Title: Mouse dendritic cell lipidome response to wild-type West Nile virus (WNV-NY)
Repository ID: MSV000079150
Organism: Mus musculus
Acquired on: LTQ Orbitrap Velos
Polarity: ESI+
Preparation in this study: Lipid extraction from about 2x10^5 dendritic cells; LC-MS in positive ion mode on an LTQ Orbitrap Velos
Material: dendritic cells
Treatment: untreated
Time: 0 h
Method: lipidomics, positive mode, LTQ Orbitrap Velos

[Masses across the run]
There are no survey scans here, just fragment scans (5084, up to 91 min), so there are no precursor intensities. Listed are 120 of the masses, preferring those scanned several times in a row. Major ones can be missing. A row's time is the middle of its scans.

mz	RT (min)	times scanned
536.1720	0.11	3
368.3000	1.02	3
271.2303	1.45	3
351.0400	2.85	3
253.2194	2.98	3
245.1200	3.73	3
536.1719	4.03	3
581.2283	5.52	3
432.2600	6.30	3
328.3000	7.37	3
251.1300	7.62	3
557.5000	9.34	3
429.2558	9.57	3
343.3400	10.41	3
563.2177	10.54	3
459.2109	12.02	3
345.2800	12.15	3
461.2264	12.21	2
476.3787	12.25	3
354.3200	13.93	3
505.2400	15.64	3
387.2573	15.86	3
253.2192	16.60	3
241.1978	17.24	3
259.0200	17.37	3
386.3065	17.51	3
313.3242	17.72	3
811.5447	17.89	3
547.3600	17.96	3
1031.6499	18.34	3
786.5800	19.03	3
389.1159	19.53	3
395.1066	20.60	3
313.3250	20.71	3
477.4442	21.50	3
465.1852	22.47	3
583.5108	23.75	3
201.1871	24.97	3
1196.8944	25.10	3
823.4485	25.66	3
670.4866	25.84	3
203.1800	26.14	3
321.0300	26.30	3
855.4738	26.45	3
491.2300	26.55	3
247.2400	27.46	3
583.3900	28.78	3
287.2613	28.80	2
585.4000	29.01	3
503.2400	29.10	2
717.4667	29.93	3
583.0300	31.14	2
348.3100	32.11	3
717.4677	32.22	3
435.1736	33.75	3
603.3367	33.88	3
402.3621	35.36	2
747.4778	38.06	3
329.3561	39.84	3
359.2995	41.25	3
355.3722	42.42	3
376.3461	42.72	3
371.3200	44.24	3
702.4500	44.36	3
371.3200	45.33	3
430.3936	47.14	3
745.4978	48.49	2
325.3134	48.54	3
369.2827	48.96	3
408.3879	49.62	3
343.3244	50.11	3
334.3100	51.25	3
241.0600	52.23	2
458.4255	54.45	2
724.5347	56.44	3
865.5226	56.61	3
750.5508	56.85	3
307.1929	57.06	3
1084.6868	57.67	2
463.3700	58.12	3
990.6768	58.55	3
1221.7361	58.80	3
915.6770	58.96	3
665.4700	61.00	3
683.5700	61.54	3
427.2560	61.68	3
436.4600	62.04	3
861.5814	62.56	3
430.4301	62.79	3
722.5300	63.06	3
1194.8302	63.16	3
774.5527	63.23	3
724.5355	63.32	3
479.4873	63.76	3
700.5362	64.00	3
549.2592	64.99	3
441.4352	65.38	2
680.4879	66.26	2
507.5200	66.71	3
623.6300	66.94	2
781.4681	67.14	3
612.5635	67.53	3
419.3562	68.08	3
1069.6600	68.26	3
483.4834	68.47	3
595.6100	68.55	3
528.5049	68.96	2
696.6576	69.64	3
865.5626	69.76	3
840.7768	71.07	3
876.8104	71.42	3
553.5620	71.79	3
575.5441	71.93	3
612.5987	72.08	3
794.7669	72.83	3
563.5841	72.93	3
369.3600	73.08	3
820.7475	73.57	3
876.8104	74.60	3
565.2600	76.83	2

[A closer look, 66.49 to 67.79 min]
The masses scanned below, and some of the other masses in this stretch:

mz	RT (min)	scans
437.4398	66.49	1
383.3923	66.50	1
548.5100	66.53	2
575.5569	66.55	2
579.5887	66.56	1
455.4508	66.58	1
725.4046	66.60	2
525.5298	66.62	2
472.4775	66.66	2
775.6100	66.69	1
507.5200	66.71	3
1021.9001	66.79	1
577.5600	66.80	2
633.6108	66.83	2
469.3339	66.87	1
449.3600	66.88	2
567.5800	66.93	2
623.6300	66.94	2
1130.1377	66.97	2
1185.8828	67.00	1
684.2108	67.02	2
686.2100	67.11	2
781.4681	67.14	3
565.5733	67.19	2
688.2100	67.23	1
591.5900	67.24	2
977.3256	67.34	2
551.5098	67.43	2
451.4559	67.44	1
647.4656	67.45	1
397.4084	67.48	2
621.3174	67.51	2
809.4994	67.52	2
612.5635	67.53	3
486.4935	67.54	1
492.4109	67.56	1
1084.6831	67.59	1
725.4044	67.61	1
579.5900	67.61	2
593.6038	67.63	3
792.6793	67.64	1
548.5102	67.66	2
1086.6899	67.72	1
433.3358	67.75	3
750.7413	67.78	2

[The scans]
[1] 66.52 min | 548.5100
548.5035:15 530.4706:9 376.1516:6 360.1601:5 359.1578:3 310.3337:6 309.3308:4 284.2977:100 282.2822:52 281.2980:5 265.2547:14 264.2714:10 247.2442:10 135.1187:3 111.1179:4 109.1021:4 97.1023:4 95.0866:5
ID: Candidate ion formulas, none certain: C35H66NO3+, score 0.29.

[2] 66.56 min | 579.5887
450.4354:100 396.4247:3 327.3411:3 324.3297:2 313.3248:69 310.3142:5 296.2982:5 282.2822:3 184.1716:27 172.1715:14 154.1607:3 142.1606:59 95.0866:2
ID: Likely formula C37H74N2O2 ([M+H]+, ion C37H75N2O2+).
Peaks: m/z 142.1606 C9H20N+; m/z 172.1715 C10H22NO+; m/z 184.1716 C11H22NO+; m/z 296.2982 C19H38NO+; m/z 310.3142 C20H40NO+; m/z 313.3248 C19H41N2O+; m/z 450.4354 C29H56NO2+

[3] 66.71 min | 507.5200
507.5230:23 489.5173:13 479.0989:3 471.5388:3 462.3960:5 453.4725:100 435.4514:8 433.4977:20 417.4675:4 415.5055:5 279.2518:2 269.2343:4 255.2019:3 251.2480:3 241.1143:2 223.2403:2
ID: Tentative composition C34H67O2+. This scan alone may not settle the call.
Peaks: m/z 453.4725 C30H61O2+ loss of C4H6; m/z 507.5230 C34H67O2+ (precursor)

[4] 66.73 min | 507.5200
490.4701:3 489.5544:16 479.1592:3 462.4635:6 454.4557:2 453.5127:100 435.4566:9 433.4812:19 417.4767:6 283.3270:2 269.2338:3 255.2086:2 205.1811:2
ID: Tentative composition C34H67O2+. This scan alone may not settle the call.
Peaks: m/z 433.4812 C31H61+ loss of C3H6O2; m/z 435.4566 C30H59O+ loss of C4H8O; m/z 453.5127 C31H65O+ loss of C3H2O

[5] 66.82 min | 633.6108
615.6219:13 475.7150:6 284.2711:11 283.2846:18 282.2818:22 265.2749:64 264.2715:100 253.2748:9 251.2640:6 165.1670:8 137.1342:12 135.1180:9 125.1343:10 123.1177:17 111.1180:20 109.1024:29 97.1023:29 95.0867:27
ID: Fragments with one fitting formula: 165.1670 C12H21+, 137.1342 C10H17+, 125.1343 C9H17+, 111.1180 C8H15+, 97.1023 C7H13+.

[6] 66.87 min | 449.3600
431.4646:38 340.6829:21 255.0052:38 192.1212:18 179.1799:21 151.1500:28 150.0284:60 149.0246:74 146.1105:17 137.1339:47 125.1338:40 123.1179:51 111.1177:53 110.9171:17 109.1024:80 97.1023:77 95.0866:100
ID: Fragments with one fitting formula: 151.1500 C11H19+, 125.1338 C9H17+, 111.1177 C8H15+, 97.1023 C7H13+.

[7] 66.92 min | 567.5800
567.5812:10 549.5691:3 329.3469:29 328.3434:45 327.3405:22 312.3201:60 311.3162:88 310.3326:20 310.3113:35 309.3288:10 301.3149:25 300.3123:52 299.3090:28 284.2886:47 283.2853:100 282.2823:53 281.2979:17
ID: Tentative composition C36H73N2O2+. What was isolated is the M+2 isotope of that ion.

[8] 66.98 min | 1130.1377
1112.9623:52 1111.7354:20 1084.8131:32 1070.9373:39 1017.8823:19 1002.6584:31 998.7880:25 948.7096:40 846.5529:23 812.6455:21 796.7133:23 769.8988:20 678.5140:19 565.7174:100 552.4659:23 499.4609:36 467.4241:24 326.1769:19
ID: Tentative composition C72H145N4O4+. Another ion of the same compound would help confirm this. Some main peaks are unassigned, so the spectrum may be mixed.

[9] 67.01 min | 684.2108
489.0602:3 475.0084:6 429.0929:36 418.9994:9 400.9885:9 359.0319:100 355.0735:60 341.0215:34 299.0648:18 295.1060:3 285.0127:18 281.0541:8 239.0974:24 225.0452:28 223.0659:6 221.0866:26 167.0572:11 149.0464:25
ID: Likely siloxane background ion.

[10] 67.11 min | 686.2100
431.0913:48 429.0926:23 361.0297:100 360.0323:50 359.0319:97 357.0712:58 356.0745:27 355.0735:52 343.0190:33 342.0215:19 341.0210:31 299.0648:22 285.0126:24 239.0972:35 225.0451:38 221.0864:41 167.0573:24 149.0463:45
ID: Likely siloxane background ion.

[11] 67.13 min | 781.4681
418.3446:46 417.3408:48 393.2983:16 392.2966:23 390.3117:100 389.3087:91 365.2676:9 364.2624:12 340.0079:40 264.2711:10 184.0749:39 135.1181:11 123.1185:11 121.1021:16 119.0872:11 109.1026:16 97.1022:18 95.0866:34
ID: Fragments with one fitting formula: 123.1185 C9H15+, 119.0872 C9H11+, 109.1026 C8H13+, 97.1022 C7H13+.

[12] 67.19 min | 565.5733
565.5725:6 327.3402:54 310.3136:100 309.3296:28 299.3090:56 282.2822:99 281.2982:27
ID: [M+H]+ of C36H72N2O2; probably N-[2-(hexadecanoylamino)ethyl]octadecanamide, CCCCCCCCCCCCCCCCCC(=O)NCCNC(=O)CCCCCCCCCCCCCCC or a near isomer. Likely class: Fatty Acyls.
Peaks: m/z 281.2982 C18H37N2+; m/z 282.2822 C18H36NO+; m/z 299.3090 C18H39N2O+; m/z 309.3296 C20H41N2+; m/z 310.3136 C20H40NO+; m/z 327.3402 C20H43N2O+; m/z 565.5725 C36H73N2O2+ (precursor)

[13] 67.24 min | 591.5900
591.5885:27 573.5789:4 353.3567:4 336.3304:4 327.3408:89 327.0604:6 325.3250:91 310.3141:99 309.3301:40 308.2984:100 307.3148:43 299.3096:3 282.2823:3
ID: [M+H]+ of C38H74N2O2; a weak lead is N-[2-[[(Z)-octadec-9-enoyl]amino]ethyl]octadecanamide, CCCCCCCCC=CCCCCCCCC(=O)NCCNC(=O)CCCCCCCCCCCCCCCCC or something close to it. Likely class: Fatty Acyls.
Peaks: m/z 307.3148 C20H39N2+; m/z 308.2984 C20H38NO+; m/z 309.3301 C20H41N2+; m/z 310.3141 C20H40NO+; m/z 325.3250 C20H41N2O+; m/z 327.3408 C20H43N2O+; m/z 591.5885 C38H75N2O2+ (precursor)

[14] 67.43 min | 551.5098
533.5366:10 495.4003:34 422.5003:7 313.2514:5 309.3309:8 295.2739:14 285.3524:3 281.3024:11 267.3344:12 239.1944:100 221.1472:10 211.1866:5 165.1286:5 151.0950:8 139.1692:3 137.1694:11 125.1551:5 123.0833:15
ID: Ion formula C35H67O4+; adduct and structure open. This scan alone may not settle the call.

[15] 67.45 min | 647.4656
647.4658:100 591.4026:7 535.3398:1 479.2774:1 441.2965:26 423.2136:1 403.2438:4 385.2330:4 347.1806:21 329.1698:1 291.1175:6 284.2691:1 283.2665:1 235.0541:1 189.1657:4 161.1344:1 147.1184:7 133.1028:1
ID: [M+H]+ of C42H63O3P; a weak lead is Irgafos 168, CC(C)(C)c1ccc(OP(Oc2ccc(C(C)(C)C)cc2C(C)(C)C)Oc2ccc(C(C)(C)C)cc2C(C)(C)C)c(C(C)(C)C)c1 or something close to it. Likely class: Benzene and substituted derivatives.
Candidates for C42H63O3P [M+H]+, with the chance of each: Irgafos 168, CC(C)(C)c1ccc(OP(Oc2ccc(C(C)(C)C)cc2C(C)(C)C)Oc2ccc(C(C)(C)C)cc2C(C)(C)C)c(C(C)(C)C)c1: 31%; tris(3,5-ditert-butylphenyl) phosphite, CC(C)(C)c1cc(OP(Oc2cc(C(C)(C)C)cc(C(C)(C)C)c2)Oc2cc(C(C)(C)C)cc(C(C)(C)C)c2)cc(C(C)(C)C)c1: 4%; something else: 65%
Peaks: m/z 147.1184 C11H15+; m/z 189.1657 C14H21+; m/z 403.2438 C24H36O3P+; m/z 423.2136 C26H32O3P+; m/z 479.2774 C30H40O3P+; m/z 591.4026 C38H56O3P+ loss of C4H8; m/z 647.4658 C42H64O3P+ (precursor)

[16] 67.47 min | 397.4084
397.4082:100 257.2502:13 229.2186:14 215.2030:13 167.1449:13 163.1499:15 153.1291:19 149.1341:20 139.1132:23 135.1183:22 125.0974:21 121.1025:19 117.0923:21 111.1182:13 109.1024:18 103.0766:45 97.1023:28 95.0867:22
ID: Tentative composition C26H53O2+. Likely class: Fatty Acyls.
Peaks: m/z 95.0867 C7H11+; m/z 97.1023 C7H13+; m/z 103.0766 C5H11O2+; m/z 109.1024 C8H13+; m/z 111.1182 C8H15+; m/z 117.0923 C6H13O2+; m/z 121.1025 C9H13+; m/z 125.0974 C8H13O+; m/z 135.1183 C10H15+; m/z 139.1132 C9H15O+; m/z 149.1341 C11H17+; m/z 153.1291 C10H17O+; m/z 163.1499 C12H19+; m/z 167.1449 C11H19O+; m/z 215.2030 C13H27O2+; m/z 229.2186 C14H29O2+; m/z 257.2502 C16H33O2+; m/z 397.4082 C26H53O2+ (precursor)

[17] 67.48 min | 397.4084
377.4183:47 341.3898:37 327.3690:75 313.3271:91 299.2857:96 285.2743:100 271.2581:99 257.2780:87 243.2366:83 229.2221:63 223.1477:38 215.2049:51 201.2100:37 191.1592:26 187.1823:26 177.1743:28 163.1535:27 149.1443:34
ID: Tentative composition C26H53O2+. This scan alone may not settle the call. Some main peaks are unassigned, so the spectrum may be mixed.

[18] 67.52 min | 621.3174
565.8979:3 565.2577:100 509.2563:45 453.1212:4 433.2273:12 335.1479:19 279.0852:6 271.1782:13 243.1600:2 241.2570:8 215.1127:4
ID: Likely formula C33H50O7P2 ([M+H]+, ion C33H51O7P2+). Likely class: Benzene and substituted derivatives. This scan alone may not settle the call.
Candidates for C33H50O7P2 [M+H]+, with the chance of each: CC(C)(C)c1ccc(OP2OCC3(CO2)COP(=O)(Oc2ccc(C(C)(C)C)cc2C(C)(C)C)OC3)c(C(C)(C)C)c1: 29%; CC(C)(C)c1ccc(OP2(=O)OCC3(CO2)COP(=O)(c2ccc(C(C)(C)C)cc2C(C)(C)C)OC3)c(C(C)(C)C)c1 (in silico): 3%; something else: 68%
Peaks: m/z 241.2570 C16H33O+; m/z 279.0852 C21H11O+; m/z 335.1479 C25H19O+; m/z 565.2577 C29H43O7P2+ loss of C4H8

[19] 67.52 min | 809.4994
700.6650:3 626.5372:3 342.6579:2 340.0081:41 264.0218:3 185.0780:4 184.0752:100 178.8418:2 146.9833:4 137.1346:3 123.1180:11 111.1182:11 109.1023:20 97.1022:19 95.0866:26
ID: Fragments with one fitting formula: 111.1182 C8H15+, 97.1022 C7H13+.

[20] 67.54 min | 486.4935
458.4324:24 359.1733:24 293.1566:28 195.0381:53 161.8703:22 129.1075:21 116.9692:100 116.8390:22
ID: Tentative composition C30H64NO3+. This scan alone may not settle the call.

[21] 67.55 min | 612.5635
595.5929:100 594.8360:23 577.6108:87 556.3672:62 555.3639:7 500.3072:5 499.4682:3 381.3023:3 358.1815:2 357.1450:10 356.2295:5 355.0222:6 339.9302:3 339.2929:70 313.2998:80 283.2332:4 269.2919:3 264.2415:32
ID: Tentative composition C37H74NO5+. Some main peaks are unassigned, so the spectrum may be mixed.

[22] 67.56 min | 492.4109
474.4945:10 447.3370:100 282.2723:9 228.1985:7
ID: Tentative composition C30H54NO4+. This scan alone may not settle the call.

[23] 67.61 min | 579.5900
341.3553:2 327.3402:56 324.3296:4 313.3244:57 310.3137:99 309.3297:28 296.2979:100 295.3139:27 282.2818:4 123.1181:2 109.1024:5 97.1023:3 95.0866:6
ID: [M+H]+ of C37H74N2O2; a weak lead is N-[2-(heptadecanoylamino)ethyl]octadecanamide, CCCCCCCCCCCCCCCCCC(=O)NCCNC(=O)CCCCCCCCCCCCCCCC or something close to it.
Peaks: m/z 95.0866 C7H11+; m/z 109.1024 C8H13+; m/z 295.3139 C19H39N2+; m/z 296.2979 C19H38NO+; m/z 309.3297 C20H41N2+; m/z 310.3137 C20H40NO+; m/z 313.3244 C19H41N2O+; m/z 324.3296 C21H42NO+; m/z 327.3402 C20H43N2O+

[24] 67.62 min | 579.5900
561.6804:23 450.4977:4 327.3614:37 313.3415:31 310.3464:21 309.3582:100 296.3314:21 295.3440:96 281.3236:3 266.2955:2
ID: Ion formula C37H75N2O2+; adduct and structure open. This scan alone may not settle the call.

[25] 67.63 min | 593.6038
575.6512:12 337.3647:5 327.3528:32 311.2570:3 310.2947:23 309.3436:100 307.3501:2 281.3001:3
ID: Tentative composition C38H77N2O2+.
Peaks: m/z 337.3647 C22H45N2+

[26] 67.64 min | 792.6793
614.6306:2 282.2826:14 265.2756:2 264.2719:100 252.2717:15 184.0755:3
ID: Probably HexCer 42:2;O2, C48H91NO8, as [M+H-H2O]+.
Peaks: m/z 252.2717 C17H34N+; m/z 264.2719 C18H34N+; m/z 282.2826 C18H36NO+

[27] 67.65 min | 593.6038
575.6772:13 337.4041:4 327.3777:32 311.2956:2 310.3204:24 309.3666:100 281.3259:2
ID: Ion formula C38H77N2O2+; adduct and structure open. This scan alone may not settle the call. Some main peaks are unassigned, so the spectrum may be mixed.

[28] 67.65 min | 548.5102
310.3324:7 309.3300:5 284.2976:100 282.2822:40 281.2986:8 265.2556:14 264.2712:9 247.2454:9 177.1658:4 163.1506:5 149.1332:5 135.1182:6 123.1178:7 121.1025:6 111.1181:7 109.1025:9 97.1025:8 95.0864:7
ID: Candidate ion formulas, none certain: C35H66NO3+, score 0.40. Fragments with one fitting formula: 111.1181 C8H15+, 97.1025 C7H13+.

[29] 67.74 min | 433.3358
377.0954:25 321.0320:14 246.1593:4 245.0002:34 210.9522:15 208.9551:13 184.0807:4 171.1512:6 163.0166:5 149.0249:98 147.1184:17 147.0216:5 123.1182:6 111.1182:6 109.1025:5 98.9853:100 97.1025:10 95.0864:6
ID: Fragments with one fitting formula: 111.1182 C8H15+, 97.1025 C7H13+.

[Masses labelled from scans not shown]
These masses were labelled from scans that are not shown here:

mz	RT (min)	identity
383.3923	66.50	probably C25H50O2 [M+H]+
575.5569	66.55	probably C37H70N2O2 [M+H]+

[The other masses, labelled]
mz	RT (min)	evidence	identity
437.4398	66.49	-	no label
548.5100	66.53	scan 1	no label
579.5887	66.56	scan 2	probably C37H74N2O2 [M+H]+
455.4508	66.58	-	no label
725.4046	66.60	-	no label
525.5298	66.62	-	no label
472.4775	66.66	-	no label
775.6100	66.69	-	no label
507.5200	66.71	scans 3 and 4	tentatively C34H67O2+
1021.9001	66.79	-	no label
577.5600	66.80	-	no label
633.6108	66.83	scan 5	no label
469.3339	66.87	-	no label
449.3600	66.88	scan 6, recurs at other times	no label (perhaps background, or a peak's tail)
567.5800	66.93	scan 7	perhaps an isotope peak of C36H73N2O2+
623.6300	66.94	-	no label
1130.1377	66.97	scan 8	tentatively C72H145N4O4+ (the spectrum may be mixed)
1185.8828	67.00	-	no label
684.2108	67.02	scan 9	probably a siloxane background ion
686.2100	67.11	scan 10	probably a siloxane background ion
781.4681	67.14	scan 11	no label
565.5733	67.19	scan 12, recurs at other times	likely N-[2-(hexadecanoylamino)ethyl]octadecanamide or an isomer, C36H72N2O2 [M+H]+, usually a lab contaminant (perhaps background, or a peak's tail)
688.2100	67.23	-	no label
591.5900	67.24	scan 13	tentatively N-[2-[[(Z)-octadec-9-enoyl]amino]ethyl]octadecanamide or an isomer, C38H74N2O2 [M+H]+, usually a lab contaminant
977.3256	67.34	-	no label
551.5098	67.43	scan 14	probably C35H67O4+
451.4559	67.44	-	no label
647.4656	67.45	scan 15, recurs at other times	tentatively Irgafos 168 or an isomer, C42H63O3P [M+H]+, usually a lab contaminant (perhaps background, or a peak's tail)
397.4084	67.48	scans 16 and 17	tentatively C26H53O2+
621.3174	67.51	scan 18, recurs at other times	probably C33H50O7P2 [M+H]+ (perhaps background, or a peak's tail)
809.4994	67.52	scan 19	no label
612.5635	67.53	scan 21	tentatively C37H74NO5+ (the spectrum may be mixed)
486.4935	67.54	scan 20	tentatively C30H64NO3+
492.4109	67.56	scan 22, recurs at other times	tentatively C30H54NO4+ (perhaps background, or a peak's tail)
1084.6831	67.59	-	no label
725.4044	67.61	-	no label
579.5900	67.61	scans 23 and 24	tentatively N-[2-(heptadecanoylamino)ethyl]octadecanamide or an isomer, C37H74N2O2 [M+H]+, usually a lab contaminant
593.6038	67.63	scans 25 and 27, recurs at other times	tentatively C38H77N2O2+ (perhaps background, or a peak's tail)
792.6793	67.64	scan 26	likely HexCer 42:2;O2, C48H91NO8 [M+H-H2O]+
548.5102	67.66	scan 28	no label
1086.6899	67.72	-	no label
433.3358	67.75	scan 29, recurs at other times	no label (perhaps background, or a peak's tail)
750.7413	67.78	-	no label